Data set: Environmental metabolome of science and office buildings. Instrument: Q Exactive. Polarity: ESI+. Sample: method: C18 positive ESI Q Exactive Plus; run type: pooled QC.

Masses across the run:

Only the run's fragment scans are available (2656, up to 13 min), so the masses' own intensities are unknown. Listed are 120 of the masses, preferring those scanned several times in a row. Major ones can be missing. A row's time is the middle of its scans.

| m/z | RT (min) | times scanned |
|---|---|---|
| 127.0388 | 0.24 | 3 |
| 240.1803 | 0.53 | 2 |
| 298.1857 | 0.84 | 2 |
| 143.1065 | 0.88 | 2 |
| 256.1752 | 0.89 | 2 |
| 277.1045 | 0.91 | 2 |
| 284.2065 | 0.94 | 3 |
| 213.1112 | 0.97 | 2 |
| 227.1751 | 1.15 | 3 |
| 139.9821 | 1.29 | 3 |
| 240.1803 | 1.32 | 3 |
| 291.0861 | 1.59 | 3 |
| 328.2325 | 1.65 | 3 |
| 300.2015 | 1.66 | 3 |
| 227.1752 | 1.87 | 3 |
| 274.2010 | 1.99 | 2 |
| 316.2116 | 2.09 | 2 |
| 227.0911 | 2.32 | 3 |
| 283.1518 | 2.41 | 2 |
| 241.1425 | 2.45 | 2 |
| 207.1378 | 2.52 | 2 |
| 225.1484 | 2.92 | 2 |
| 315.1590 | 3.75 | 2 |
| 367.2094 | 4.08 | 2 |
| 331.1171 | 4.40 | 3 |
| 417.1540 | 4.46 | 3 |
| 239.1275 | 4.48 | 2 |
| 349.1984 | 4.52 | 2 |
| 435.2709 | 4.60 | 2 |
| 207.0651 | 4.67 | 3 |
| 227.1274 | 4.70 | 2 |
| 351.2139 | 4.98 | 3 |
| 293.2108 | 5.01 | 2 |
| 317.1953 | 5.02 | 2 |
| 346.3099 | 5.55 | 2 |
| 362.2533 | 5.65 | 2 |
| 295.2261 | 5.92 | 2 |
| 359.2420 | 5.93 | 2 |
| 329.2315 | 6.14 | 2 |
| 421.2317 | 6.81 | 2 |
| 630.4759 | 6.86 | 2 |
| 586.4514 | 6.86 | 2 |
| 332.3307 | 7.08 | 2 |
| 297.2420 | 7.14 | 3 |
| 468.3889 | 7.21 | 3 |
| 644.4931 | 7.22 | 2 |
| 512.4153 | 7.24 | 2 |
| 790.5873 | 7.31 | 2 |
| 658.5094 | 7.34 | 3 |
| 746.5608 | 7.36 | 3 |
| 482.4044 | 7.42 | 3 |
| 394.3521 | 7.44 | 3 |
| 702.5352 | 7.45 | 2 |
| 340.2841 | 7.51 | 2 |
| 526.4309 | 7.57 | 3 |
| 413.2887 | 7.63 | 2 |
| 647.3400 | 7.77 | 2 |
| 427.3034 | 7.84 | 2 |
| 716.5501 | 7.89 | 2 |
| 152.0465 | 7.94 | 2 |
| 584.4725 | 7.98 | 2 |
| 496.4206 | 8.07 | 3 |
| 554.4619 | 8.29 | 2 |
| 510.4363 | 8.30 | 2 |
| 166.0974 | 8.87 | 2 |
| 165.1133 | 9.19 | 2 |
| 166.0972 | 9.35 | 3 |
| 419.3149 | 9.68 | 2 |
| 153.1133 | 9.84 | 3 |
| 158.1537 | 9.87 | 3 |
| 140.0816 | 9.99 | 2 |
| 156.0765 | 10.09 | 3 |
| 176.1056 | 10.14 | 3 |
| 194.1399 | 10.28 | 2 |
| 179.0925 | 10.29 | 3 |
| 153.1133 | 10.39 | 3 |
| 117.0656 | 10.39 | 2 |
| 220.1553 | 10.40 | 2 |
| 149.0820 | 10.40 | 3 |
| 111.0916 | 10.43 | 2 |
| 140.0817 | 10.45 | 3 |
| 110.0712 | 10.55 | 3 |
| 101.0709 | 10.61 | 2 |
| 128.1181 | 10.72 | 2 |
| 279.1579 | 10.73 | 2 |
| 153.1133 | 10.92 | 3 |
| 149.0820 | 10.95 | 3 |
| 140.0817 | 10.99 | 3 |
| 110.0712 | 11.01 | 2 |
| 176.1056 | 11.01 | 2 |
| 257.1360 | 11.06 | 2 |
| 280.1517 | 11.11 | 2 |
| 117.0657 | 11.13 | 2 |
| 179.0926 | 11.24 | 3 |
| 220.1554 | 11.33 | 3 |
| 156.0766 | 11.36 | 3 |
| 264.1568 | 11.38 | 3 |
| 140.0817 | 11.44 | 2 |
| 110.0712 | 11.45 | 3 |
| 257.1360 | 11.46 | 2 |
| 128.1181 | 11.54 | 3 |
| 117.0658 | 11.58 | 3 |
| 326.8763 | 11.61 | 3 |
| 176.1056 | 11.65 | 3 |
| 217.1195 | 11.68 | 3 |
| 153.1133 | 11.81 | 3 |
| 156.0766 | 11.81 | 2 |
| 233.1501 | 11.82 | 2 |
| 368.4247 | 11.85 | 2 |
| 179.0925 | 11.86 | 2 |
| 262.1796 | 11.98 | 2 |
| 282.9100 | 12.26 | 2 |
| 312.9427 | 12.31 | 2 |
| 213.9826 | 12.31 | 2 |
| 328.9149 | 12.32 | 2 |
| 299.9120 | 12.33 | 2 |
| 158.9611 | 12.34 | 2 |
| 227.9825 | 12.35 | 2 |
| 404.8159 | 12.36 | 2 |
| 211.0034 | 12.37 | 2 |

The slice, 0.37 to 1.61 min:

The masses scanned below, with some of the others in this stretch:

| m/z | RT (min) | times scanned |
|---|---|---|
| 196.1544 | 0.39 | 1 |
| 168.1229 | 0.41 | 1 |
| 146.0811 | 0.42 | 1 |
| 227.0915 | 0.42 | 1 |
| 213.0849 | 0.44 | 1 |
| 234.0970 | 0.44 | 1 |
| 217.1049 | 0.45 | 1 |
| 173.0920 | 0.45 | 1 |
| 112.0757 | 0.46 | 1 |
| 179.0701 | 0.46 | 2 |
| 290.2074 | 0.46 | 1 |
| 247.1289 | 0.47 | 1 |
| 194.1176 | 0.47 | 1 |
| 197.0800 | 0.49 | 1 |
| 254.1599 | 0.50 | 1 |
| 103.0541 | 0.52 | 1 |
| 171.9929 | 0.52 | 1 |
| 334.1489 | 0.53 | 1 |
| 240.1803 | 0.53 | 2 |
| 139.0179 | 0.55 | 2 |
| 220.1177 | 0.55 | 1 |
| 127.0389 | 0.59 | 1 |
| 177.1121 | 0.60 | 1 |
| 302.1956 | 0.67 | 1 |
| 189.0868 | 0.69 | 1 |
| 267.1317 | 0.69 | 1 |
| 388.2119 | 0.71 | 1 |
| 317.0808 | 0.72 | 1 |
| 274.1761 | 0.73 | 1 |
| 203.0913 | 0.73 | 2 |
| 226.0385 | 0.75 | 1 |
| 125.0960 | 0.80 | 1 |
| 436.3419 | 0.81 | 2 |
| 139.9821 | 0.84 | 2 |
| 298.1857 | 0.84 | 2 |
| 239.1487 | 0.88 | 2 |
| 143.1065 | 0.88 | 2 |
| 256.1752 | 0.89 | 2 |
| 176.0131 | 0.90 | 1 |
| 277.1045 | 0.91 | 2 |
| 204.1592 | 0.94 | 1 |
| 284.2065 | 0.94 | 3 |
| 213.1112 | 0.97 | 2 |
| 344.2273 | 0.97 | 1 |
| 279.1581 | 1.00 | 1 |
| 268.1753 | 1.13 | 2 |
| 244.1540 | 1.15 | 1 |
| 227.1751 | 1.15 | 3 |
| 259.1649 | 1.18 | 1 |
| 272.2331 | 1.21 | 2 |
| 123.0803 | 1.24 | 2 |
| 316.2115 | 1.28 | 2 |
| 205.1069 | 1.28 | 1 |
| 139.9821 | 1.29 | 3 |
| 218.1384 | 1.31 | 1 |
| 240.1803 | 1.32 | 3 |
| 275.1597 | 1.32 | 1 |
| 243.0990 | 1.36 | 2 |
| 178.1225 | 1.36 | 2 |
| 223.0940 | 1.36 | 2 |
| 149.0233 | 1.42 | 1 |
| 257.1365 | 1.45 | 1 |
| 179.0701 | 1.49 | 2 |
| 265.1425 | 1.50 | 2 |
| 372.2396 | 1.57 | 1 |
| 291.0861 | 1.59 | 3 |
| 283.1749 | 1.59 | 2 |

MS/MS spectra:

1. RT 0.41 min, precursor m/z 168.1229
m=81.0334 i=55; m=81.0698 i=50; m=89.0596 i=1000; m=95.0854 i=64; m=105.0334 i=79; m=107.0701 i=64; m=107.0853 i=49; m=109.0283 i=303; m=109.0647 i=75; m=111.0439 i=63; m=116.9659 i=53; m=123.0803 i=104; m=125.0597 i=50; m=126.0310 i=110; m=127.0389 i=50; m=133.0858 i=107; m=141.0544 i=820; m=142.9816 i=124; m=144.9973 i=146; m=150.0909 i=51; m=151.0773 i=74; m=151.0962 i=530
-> Tentatively Triethylene glycol, OCCOCCOCCO (C6H14O4, [M+NH4]+).
Peak assignments: 81.0334: C5H5O+; 89.0596: C4H9O2+; 107.0701: C4H11O3+ (loss of C2H7NO); 133.0858: C6H13O3+ (loss of H2O + NH3); 151.0962: C6H15O4+ (loss of NH3)
Chance of each structure for C6H14O4 [M+NH4]+: Triethylene glycol, OCCOCCOCCO: 0.65; none of these: 0.35

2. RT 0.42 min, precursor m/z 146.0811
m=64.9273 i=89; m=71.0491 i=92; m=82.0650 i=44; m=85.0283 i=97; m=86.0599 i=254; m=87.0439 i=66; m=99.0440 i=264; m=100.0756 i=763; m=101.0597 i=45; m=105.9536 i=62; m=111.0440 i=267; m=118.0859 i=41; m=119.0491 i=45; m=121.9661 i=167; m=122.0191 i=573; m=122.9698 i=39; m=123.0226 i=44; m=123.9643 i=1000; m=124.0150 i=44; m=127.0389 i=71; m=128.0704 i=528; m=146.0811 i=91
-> Ion C6H12NO3+, likely [M+H]+ of C6H11NO3; structure open.
Peak assignments: 71.0491: C4H7O+ (loss of C2H5NO2); 82.0650: C5H8N+ (loss of CH2O2 + H2O); 85.0283: C4H5O2+ (loss of C2H7NO); 86.0599: C4H8NO+ (loss of C2H4O2); 87.0439: C4H7O2+ (loss of C2H5NO); 99.0440: C5H7O2+ (loss of CH5NO); 100.0756: C5H10NO+ (loss of CH2O2); 101.0597: C5H9O2+ (loss of CH3NO); 111.0440: C6H7O2+ (loss of H2O + NH3); 118.0859: C5H12NO2+ (loss of CO); 128.0704: C6H10NO2+ (loss of H2O); 146.0811: C6H12NO3+ (precursor)

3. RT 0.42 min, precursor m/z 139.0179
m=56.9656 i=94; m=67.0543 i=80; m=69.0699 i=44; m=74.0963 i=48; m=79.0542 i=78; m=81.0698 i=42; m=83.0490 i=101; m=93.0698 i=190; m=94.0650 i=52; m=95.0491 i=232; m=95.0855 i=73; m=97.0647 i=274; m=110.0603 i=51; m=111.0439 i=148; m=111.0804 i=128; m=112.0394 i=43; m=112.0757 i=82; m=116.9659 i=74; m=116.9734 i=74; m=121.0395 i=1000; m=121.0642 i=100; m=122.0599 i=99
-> No formula scored well. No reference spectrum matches.

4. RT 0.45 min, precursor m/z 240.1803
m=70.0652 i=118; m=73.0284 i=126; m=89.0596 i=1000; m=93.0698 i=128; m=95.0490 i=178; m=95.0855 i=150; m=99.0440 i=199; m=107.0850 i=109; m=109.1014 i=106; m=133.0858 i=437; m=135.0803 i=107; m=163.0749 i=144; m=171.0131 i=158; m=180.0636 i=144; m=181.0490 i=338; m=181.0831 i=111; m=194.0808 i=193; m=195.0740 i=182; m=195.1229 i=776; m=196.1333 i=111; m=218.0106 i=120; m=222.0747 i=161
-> Ion C10H26NO5+, likely [M+NH4]+ of C10H22O5; structure open. Likely class: Organooxygen compounds. A better scan would help confirm this.
Peak assignments: 73.0284: C3H5O2+; 89.0596: C4H9O2+; 93.0698: C7H9+; 95.0490: C6H7O+; 95.0855: C7H11+; 99.0440: C5H7O2+; 107.0850: C8H11+; 109.1014: C8H13+; 195.1229: C8H19O5+ (loss of C2H7N)
Chance of each structure for C10H22O5 [M+NH4]+: 3,6,9,12-Tetraoxatetradecan-1-ol, CCOCCOCCOCCOCCO: 0.39; none of these: 0.61

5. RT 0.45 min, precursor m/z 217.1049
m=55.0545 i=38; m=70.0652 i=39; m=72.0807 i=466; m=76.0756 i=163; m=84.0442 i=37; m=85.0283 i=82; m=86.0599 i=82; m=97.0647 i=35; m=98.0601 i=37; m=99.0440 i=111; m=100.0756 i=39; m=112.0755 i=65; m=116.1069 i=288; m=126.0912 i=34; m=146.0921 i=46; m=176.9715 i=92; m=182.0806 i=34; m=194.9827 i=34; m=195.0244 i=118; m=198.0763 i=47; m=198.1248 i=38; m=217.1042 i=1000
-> Fragments with one fitting formula: 146.0921 C5H12N3O2+, 126.0912 C7H12NO+, 112.0755 C6H10NO+, 100.0756 C5H10NO+, 98.0601 C5H8NO+, 86.0599 C4H8NO+, 84.0442 C4H6NO+, 76.0756 C3H10NO+, 72.0807 C4H10N+, 70.0652 C4H8N+, 55.0545 C4H7+. No formula scored well. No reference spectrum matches.

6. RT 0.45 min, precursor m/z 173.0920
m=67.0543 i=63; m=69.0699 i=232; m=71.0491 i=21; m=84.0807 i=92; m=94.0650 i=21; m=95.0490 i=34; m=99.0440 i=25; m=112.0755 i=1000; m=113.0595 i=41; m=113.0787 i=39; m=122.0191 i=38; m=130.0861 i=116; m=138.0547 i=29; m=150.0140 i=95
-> Ion C7H13N2O3+, likely [M+H]+ of C7H12N2O3; structure open.
Peak assignments: 67.0543: C5H7+ (loss of C2H6N2O3); 69.0699: C5H9+ (loss of C2H4N2O3); 84.0807: C5H10N+ (loss of C2H3NO3); 112.0755: C6H10NO+ (loss of CH3NO2); 113.0595: C6H9O2+ (loss of CH4N2O); 130.0861: C6H12NO2+ (loss of HNCO)

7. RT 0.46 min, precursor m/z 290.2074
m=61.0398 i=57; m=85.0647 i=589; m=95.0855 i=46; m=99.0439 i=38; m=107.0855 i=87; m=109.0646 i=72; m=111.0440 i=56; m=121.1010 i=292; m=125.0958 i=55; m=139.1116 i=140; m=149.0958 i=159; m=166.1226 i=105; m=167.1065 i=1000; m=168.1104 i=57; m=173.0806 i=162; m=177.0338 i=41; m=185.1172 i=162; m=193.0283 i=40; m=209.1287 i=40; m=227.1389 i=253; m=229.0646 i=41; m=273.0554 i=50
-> Fragments with one fitting formula: 173.0806 C8H13O4+, 166.1226 C10H16NO+, 139.1116 C9H15O+, 125.0958 C8H13O+, 121.1010 C9H13+, 111.0440 C6H7O2+, 109.0646 C7H9O+, 107.0855 C8H11+, 85.0647 C5H9O+. Ranked ion formulas (unconfirmed): C13H28N3O4+, score 0.38. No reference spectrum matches.

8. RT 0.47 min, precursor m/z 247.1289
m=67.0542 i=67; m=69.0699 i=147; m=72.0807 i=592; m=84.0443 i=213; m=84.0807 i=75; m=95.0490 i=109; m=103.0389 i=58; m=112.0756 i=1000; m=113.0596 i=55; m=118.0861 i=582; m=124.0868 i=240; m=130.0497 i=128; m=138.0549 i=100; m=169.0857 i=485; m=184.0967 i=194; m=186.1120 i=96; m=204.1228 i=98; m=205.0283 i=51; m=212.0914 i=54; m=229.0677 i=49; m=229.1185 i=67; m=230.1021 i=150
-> Ion C10H19N2O5+, likely [M+H]+ of C10H18N2O5; structure open. Likely class: Carboxylic acids and derivatives. A better scan would help confirm this.
Peak assignments: 67.0542: C5H7+ (loss of C5H12N2O5); 69.0699: C5H9+ (loss of C5H10N2O5); 72.0807: C4H10N+ (loss of C6H9NO5); 84.0443: C4H6NO+ (loss of C6H13NO4); 84.0807: C5H10N+ (loss of C5H9NO5); 95.0490: C6H7O+ (loss of C4H12N2O4); 103.0389: C4H7O3+ (loss of C6H12N2O2); 112.0756: C6H10NO+ (loss of C4H9NO4); 113.0596: C6H9O2+ (loss of C4H10N2O3); 118.0861: C5H12NO2+ (loss of C5H7NO3); 130.0497: C5H8NO3+ (loss of C5H11NO2); 138.0549: C7H8NO2+; 169.0857: C9H13O3+ (loss of CH6N2O2); 184.0967: C9H14NO3+ (loss of CH5NO2); 186.1120: C9H16NO3+ (loss of CH3NO2); 204.1228: C9H18NO4+ (loss of HNCO); 212.0914: C10H14NO4+ (loss of H2O + NH3); 229.1185: C10H17N2O4+ (loss of H2O); 230.1021: C10H16NO5+ (loss of NH3)
Chance of each structure for C10H18N2O5 [M+H]+: gamma-glutamylvaline, CC(C)C(NC(=O)CCC(N)C(=O)O)C(=O)O: 0.17; 2-amino-5-[[(1S)-1-carboxybutyl]amino]-5-oxopentanoic acid, CCCC(NC(=O)CCC(N)C(=O)O)C(=O)O: 0.10; H-glu-val-oh, CC(C)C(NC(=O)C(N)CCC(=O)O)C(=O)O: 0.04; none of these: 0.69

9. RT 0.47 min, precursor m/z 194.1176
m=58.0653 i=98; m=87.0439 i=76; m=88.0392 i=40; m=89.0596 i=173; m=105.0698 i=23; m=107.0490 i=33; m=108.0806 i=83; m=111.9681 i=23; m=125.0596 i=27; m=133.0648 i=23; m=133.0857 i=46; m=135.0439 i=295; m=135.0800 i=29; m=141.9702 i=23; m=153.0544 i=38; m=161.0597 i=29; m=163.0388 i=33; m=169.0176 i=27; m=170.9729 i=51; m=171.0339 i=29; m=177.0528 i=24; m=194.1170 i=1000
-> Ion C11H16NO2+, likely [M+H]+ of C11H15NO2; structure open.
Peak assignments: 58.0653: C3H8N+ (loss of C8H8O2); 87.0439: C4H7O2+ (loss of C7H9N); 88.0392: C3H6NO2+ (loss of C8H10); 105.0698: C8H9+ (loss of C3H7NO2); 107.0490: C7H7O+ (loss of C4H9NO); 108.0806: C7H10N+ (loss of C4H6O2); 125.0596: C7H9O2+ (loss of C4H7N); 133.0648: C9H9O+ (loss of C2H7NO); 135.0439: C8H7O2+ (loss of C3H9N); 135.0800: C9H11O+ (loss of C2H5NO); 194.1170: C11H16NO2+ (precursor)

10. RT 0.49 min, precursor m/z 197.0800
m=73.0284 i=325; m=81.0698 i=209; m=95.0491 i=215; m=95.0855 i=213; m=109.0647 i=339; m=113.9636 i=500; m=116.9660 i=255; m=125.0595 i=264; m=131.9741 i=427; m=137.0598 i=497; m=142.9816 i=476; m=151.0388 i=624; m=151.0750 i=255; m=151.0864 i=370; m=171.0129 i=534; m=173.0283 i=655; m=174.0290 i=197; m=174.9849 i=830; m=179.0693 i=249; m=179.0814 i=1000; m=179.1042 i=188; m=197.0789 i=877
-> Neutral losses: H2O to 179.0693, CH2O2 to 151.0750, C2H6O to 151.0388, C2H4O2 to 137.0598. Fragments with one fitting formula: 151.0864 C8H11N2O+, 137.0598 C8H9O2+, 125.0595 C7H9O2+, 109.0647 C7H9O+, 95.0855 C7H11+, 95.0491 C6H7O+, 81.0698 C6H9+, 73.0284 C3H5O2+. No formula scored well. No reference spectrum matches.

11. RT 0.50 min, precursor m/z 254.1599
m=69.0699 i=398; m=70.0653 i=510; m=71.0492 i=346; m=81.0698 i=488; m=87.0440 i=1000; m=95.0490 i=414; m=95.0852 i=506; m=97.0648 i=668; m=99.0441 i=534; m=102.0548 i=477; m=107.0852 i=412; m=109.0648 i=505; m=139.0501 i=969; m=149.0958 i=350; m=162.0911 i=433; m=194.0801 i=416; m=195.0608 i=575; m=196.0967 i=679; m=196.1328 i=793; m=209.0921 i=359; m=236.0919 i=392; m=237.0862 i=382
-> The ion is C10H24NO6+. A better scan would help confirm this.
Peak assignments: 69.0699: C5H9+; 71.0492: C4H7O+; 81.0698: C6H9+; 87.0440: C4H7O2+; 95.0490: C6H7O+; 95.0852: C7H11+; 97.0648: C6H9O+; 99.0441: C5H7O2+; 107.0852: C8H11+; 109.0648: C7H9O+

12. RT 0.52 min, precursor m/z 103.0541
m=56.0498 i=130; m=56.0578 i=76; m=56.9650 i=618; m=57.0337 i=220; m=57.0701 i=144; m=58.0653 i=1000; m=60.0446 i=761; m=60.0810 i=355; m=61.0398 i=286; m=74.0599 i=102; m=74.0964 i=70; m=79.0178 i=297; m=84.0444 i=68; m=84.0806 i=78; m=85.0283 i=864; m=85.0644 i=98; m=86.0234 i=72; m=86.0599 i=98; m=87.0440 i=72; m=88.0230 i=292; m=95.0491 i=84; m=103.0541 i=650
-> Ion formula probably C8H7+. This spectrum alone may not be enough to confirm it. Much of the strong signal is not assigned to this ion.

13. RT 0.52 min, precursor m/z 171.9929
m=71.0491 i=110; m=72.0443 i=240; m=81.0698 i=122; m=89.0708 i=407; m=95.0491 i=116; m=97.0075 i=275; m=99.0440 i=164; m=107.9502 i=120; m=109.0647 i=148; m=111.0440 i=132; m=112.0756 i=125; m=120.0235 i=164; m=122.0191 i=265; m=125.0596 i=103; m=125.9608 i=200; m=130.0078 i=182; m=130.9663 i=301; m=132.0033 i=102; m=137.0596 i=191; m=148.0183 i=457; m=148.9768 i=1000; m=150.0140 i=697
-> Reads as inorganic or metal-containing ion. A better scan would help confirm this.

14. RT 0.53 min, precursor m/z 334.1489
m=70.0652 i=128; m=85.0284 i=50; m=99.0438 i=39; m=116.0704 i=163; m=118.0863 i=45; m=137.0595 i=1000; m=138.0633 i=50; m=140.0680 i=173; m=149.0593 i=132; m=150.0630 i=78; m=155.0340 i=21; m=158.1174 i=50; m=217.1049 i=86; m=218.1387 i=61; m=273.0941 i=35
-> Tentatively vanilloloside, COc1cc(CO)ccc1OC1OC(CO)C(O)C(O)C1O or a related isomer (C14H20O8, [M+NH4]+).
Peak assignments: 85.0284: C4H5O2+; 137.0595: C8H9O2+ (loss of C6H15NO6); 149.0593: C9H9O2+; 158.1174: C8H16NO2+ (loss of C6H8O6); 218.1387: C10H20NO4+ (loss of C4H4O4)
Chance of each structure for C14H20O8 [M+NH4]+: vanilloloside, COc1cc(CO)ccc1OC1OC(CO)C(O)C(O)C1O: 0.24; COc1ccc(CO)cc1OC1OC(CO)C(O)C(O)C1O (in silico): 0.03; none of these: 0.73

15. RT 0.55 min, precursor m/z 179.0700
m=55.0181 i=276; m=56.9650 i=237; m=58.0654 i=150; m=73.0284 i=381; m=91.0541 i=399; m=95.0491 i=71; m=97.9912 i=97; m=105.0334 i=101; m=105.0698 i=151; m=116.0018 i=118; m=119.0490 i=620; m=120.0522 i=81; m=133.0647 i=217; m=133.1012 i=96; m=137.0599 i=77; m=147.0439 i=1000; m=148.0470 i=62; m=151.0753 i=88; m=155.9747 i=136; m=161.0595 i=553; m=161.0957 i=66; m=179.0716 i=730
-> Neutral losses: H2O to 161.0595, CH4O to 147.0439, CH2O2 to 133.0647, C2H4O2 to 119.0490. Fragments with one fitting formula: 151.0753 C9H11O2+, 137.0599 C8H9O2+, 105.0698 C8H9+, 95.0491 C6H7O+, 91.0541 C7H7+, 73.0284 C3H5O2+, 58.0654 C3H8N+, 55.0181 C3H3O+. Often a marker: 91.0541 (benzyl or tropylium); isomers are possible. No formula scored well. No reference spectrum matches.

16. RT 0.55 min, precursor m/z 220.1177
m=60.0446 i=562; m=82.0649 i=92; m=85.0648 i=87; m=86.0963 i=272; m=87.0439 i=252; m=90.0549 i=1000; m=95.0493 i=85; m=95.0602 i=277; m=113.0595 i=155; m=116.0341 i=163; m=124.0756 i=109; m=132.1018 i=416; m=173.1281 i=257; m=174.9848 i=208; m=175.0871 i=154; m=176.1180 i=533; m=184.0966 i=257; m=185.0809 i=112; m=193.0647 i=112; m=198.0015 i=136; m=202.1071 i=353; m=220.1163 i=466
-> [M+H]+ of C9H17NO5; probably pantothenic acid, CC(C)(CO)C(O)C(=O)NCCC(=O)O or a near isomer.
Peak assignments: 60.0446: C2H6NO+ (loss of C7H12O4); 82.0649: C5H8N+ (loss of C4H10O5); 85.0648: C5H9O+ (loss of C4H9NO4); 86.0963: C5H12N+ (loss of C4H6O5); 87.0439: C4H7O2+ (loss of C5H11NO3); 90.0549: C3H8NO2+ (loss of C6H10O3); 95.0493: C6H7O+; 113.0595: C6H9O2+ (loss of C3H9NO3); 116.0341: C4H6NO3+ (loss of C5H12O2); 124.0756: C7H10NO+; 132.1018: C6H14NO2+ (loss of C3H4O3); 184.0966: C9H14NO3+ (loss of 2 H2O); 185.0809: C9H13O4+ (loss of H2O + NH3); 202.1071: C9H16NO4+ (loss of H2O); 220.1163: C9H18NO5+ (precursor)
Chance of each structure for C9H17NO5 [M+H]+: pantothenic acid, CC(C)(CO)C(O)C(=O)NCCC(=O)O: 0.48; CC(C)(CO)C(O)C(=O)OCCC(N)=O: 0.06; none of these: 0.46

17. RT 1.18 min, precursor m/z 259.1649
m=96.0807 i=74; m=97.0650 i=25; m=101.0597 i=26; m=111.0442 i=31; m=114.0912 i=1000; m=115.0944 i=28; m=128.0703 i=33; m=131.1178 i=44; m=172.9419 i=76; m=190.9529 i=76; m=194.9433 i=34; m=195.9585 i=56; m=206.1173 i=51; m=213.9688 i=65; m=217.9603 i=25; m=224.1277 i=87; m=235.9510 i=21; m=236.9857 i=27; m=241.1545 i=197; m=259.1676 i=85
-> Ion C12H23N2O4+, likely [M+H]+ of C12H22N2O4; structure open.
Peak assignments: 96.0807: C6H10N+ (loss of C6H13NO4); 114.0912: C6H12NO+ (loss of C6H11NO3); 131.1178: C6H15N2O+ (loss of C6H8O3); 206.1173: C12H16NO2+ (loss of 2 H2O + NH3); 224.1277: C12H18NO3+ (loss of H2O + NH3); 241.1545: C12H21N2O3+ (loss of H2O); 259.1676: C12H23N2O4+ (precursor)
Chance of each structure for C12H22N2O4 [M+H]+: NC(=O)CCCCCNC(=O)CCCCC(=O)O (in silico): 0.15; none of these: 0.85

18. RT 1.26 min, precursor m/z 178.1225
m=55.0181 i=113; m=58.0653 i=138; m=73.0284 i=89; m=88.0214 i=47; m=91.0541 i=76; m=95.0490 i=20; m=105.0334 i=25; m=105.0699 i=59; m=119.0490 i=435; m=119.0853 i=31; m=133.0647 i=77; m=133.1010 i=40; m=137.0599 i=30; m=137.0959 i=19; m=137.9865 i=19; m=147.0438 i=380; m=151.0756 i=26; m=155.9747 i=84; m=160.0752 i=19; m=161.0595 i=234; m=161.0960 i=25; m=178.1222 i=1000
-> The ion is C11H16NO+.
Peak assignments: 55.0181: C3H3O+ (loss of C8H13N); 58.0653: C3H8N+ (loss of C8H8O); 91.0541: C7H7+ (loss of C4H9NO); 95.0490: C6H7O+ (loss of C5H9N); 105.0334: C7H5O+ (loss of C4H11N); 105.0699: C8H9+ (loss of C3H7NO); 119.0490: C8H7O+ (loss of C3H9N); 119.0853: C9H11+ (loss of C2H5NO); 133.0647: C9H9O+ (loss of C2H7N); 133.1010: C10H13+ (loss of CH3NO); 137.0959: C9H13O+ (loss of C2H3N); 161.0960: C11H13O+ (loss of NH3); 178.1222: C11H16NO+ (precursor)
Chance of each structure for C11H16NO [M]+: trimethyl(phenacyl)azanium, C[N+](C)(C)CC(=O)c1ccccc1: 0.33; none of these: 0.67

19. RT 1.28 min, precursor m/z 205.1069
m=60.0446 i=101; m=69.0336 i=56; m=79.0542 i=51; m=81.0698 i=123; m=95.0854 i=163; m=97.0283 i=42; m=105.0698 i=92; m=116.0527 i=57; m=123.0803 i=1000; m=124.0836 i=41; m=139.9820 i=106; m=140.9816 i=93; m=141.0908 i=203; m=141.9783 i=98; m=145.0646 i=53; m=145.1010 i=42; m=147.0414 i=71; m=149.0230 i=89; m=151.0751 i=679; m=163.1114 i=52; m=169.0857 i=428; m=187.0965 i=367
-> Ion C9H17O5+, likely [M+H]+ of C9H16O5; structure open.
Peak assignments: 69.0336: C4H5O+ (loss of C5H12O4); 79.0542: C6H7+; 81.0698: C6H9+ (loss of C3H8O5); 95.0854: C7H11+ (loss of C2H6O5); 97.0283: C5H5O2+; 105.0698: C8H9+; 123.0803: C8H11O+; 141.0908: C8H13O2+ (loss of CH2O2 + H2O); 151.0751: C9H11O2+ (loss of 3 H2O); 169.0857: C9H13O3+ (loss of 2 H2O); 187.0965: C9H15O4+ (loss of H2O)

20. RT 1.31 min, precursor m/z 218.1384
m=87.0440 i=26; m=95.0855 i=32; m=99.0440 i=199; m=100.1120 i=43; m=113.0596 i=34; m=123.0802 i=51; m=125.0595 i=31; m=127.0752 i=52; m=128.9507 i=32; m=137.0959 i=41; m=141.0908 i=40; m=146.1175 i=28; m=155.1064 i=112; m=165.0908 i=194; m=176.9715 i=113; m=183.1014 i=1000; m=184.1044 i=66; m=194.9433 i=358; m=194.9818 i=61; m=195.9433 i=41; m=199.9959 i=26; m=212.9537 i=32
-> Ion C10H20NO4+, likely [M+NH4]+ of C10H16O4; structure open.
Peak assignments: 99.0440: C5H7O2+ (loss of C5H13NO2); 123.0802: C8H11O+; 127.0752: C7H11O2+ (loss of C3H9NO2); 137.0959: C9H13O+; 141.0908: C8H13O2+ (loss of C2H7NO2); 155.1064: C9H15O2+ (loss of CH5NO2); 165.0908: C10H13O2+ (loss of 2 H2O + NH3); 183.1014: C10H15O3+ (loss of H2O + NH3)

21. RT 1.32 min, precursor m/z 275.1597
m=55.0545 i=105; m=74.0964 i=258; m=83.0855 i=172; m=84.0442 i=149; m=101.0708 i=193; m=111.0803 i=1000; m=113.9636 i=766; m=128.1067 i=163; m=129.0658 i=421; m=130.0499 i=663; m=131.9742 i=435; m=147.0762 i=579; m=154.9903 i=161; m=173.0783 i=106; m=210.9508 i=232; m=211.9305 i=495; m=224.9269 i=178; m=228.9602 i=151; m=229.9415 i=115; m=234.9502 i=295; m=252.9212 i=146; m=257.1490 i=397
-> Ion C12H23N2O5+, likely [M+H]+ of C12H22N2O5; structure open. Likely class: Carboxylic acids and derivatives.
Peak assignments: 55.0545: C4H7+; 74.0964: C4H12N+; 83.0855: C6H11+ (loss of C6H12N2O5); 84.0442: C4H6NO+ (loss of C8H17NO4); 101.0708: C4H9N2O+ (loss of C8H14O4); 111.0803: C7H11O+ (loss of C5H12N2O4); 128.1067: C7H14NO+ (loss of C5H9NO4); 129.0658: C5H9N2O2+ (loss of C7H14O3); 130.0499: C5H8NO3+ (loss of C7H15NO2); 147.0762: C5H11N2O3+ (loss of C7H12O2); 257.1490: C12H21N2O4+ (loss of H2O)
Chance of each structure for C12H22N2O5 [M+H]+: N(2)-(3-hydroxy-3-methylhexanoyl)-glutamine, CCCC(C)(O)CC(=O)NC(CCC(N)=O)C(=O)O: 0.10; 5-amino-2-(3-hydroxyheptanoylamino)-5-oxopentanoic acid, CCCCC(O)CC(=O)NC(CCC(N)=O)C(=O)O (in silico): 0.03; none of these: 0.87

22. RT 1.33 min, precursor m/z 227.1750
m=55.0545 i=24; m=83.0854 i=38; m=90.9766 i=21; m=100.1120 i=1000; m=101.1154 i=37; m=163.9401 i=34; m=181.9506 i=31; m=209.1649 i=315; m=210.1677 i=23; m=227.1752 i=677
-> The ion is C12H23N2O2+.
Peak assignments: 100.1120: C6H14N+ (loss of C6H9NO2); 209.1649: C12H21N2O+ (loss of H2O); 227.1752: C12H23N2O2+ (precursor)

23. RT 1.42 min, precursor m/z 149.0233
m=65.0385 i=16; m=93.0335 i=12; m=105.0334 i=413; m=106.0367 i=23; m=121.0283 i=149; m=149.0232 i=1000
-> The ion is C8H5O3+.
Peak assignments: 105.0334: C7H5O+ (loss of CO2); 121.0283: C7H5O2+ (loss of CO); 149.0232: C8H5O3+ (precursor)

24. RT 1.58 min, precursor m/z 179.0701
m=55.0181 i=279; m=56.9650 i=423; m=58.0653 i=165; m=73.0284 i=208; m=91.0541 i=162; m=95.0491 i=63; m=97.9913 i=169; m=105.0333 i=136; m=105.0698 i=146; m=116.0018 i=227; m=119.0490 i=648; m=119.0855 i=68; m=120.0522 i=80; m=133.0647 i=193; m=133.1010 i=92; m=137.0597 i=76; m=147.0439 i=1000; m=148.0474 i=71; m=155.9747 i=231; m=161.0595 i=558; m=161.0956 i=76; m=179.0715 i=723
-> Ion C10H11O3+, likely [M+H]+ of C10H10O3; structure open.
Peak assignments: 55.0181: C3H3O+ (loss of C7H8O2); 73.0284: C3H5O2+ (loss of C7H6O); 91.0541: C7H7+ (loss of C3H4O3); 95.0491: C6H7O+ (loss of C4H4O2); 105.0333: C7H5O+ (loss of C3H6O2); 105.0698: C8H9+ (loss of C2H2O3); 119.0490: C8H7O+ (loss of C2H4O2); 133.0647: C9H9O+ (loss of CH2O2); 137.0597: C8H9O2+ (loss of C2H2O); 147.0439: C9H7O2+ (loss of CH4O); 161.0595: C10H9O2+ (loss of H2O); 179.0715: C10H11O3+ (precursor)
Chance of each structure for C10H10O3 [M+H]+: Coniferyl aldehyde, COc1cc(C=CC=O)ccc1O: 0.16; 3-(3-hydroxy-4-methoxyphenyl)prop-2-enal, COc1ccc(C=CC=O)cc1O: 0.05; Methyl 4-hydroxycinnamate, COC(=O)C=Cc1ccc(O)cc1: 0.05; none of these: 0.74

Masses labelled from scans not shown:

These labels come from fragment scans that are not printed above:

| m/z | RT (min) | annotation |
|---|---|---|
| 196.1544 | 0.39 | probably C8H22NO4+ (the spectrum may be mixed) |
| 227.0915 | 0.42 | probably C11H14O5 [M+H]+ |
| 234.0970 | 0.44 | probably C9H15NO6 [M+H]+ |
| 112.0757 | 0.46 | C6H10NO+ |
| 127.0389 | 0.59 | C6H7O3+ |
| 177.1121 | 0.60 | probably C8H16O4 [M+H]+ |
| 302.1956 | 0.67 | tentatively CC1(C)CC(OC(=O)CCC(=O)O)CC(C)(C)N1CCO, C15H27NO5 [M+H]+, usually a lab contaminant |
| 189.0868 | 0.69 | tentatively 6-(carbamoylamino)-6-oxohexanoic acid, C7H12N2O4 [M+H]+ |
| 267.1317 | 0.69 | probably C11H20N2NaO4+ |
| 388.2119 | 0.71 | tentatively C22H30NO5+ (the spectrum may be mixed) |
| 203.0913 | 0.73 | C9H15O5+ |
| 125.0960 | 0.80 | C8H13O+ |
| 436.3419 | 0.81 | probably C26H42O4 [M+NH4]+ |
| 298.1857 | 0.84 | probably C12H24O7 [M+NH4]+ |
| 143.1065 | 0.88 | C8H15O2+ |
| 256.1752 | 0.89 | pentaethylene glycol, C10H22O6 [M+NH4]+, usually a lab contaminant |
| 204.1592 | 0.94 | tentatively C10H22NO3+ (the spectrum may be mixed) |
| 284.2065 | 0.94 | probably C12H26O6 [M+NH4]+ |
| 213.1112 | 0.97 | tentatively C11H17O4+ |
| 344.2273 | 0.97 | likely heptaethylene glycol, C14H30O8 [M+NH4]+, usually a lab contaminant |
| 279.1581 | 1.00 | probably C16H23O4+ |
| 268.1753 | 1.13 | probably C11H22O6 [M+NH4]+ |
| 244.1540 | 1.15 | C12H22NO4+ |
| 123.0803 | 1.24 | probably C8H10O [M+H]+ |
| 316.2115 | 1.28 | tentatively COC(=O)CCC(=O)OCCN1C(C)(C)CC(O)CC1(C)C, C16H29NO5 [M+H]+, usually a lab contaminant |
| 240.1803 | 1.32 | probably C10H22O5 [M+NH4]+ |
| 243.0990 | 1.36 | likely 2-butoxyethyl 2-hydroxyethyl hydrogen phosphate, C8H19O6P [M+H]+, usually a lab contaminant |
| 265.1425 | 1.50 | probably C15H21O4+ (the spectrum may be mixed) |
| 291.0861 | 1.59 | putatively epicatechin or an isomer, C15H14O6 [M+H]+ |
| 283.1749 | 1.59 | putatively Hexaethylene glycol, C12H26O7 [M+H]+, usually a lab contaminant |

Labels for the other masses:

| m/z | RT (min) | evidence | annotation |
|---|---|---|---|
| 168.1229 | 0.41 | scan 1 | tentatively Triethylene glycol, C6H14O4 [M+NH4]+, usually a lab contaminant |
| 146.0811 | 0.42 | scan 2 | probably C6H11NO3 [M+H]+ |
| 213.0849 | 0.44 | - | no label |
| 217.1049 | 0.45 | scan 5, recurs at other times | no label (perhaps background, or a peak's tail) |
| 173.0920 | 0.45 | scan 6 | probably C7H12N2O3 [M+H]+ |
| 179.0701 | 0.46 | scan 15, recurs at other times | no label (perhaps background, or a peak's tail) |
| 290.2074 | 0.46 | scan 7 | no label |
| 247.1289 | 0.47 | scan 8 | probably C10H18N2O5 [M+H]+ |
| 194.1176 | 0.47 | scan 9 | probably C11H15NO2 [M+H]+ |
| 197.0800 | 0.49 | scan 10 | no label |
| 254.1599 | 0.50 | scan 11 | probably C10H24NO6+ |
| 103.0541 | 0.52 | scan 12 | tentatively C8H7+ (the spectrum may be mixed) |
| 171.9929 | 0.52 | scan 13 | probably an inorganic or metal-containing ion |
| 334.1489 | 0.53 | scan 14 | tentatively vanilloloside or an isomer, C14H20O8 [M+NH4]+ |
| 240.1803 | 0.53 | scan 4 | probably C10H22O5 [M+NH4]+ |
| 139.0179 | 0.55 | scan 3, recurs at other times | no label (perhaps background, or a peak's tail) |
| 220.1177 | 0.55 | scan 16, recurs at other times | likely pantothenic acid or an isomer, C9H17NO5 [M+H]+ (perhaps background, or a peak's tail) |
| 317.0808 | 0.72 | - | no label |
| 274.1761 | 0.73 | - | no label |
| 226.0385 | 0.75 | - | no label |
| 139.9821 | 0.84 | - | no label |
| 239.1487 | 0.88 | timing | probably [M+H]+ of the molecule that gives 256.1752 (pentaethylene glycol), usually a lab contaminant |
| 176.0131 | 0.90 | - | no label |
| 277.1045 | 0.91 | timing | probably [M+K]+ of the molecule that gives 256.1752 (pentaethylene glycol), usually a lab contaminant |
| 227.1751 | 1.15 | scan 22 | C12H23N2O2+ |
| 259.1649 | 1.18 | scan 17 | probably C12H22N2O4 [M+H]+ |
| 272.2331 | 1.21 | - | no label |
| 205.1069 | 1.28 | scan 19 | probably C9H16O5 [M+H]+ |
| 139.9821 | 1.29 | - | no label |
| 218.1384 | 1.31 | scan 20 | probably C10H16O4 [M+NH4]+ |
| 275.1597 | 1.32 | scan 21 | probably C12H22N2O5 [M+H]+ |
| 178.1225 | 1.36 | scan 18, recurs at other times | C11H16NO+ (perhaps background, or a peak's tail) |
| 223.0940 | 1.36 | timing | probably [M+Na]+ of the molecule that gives 218.1384 (C10H16O4) |
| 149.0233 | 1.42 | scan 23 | C8H5O3+ |
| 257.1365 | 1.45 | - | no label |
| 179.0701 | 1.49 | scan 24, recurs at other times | probably C10H10O3 [M+H]+ (perhaps background, or a peak's tail) |
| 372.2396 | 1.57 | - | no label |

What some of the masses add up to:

- At 0.89 min, 3 masses probably come from one molecule, pentaethylene glycol (C10H22O6), usually a lab contaminant: 256.1752 [M+NH4]+, 239.1487 [M+H]+ and 277.1045 [M+K]+.
- At 1.31 min, 2 masses probably come from one molecule, C10H16O4: 218.1384 [M+NH4]+ and 223.0940 [M+Na]+.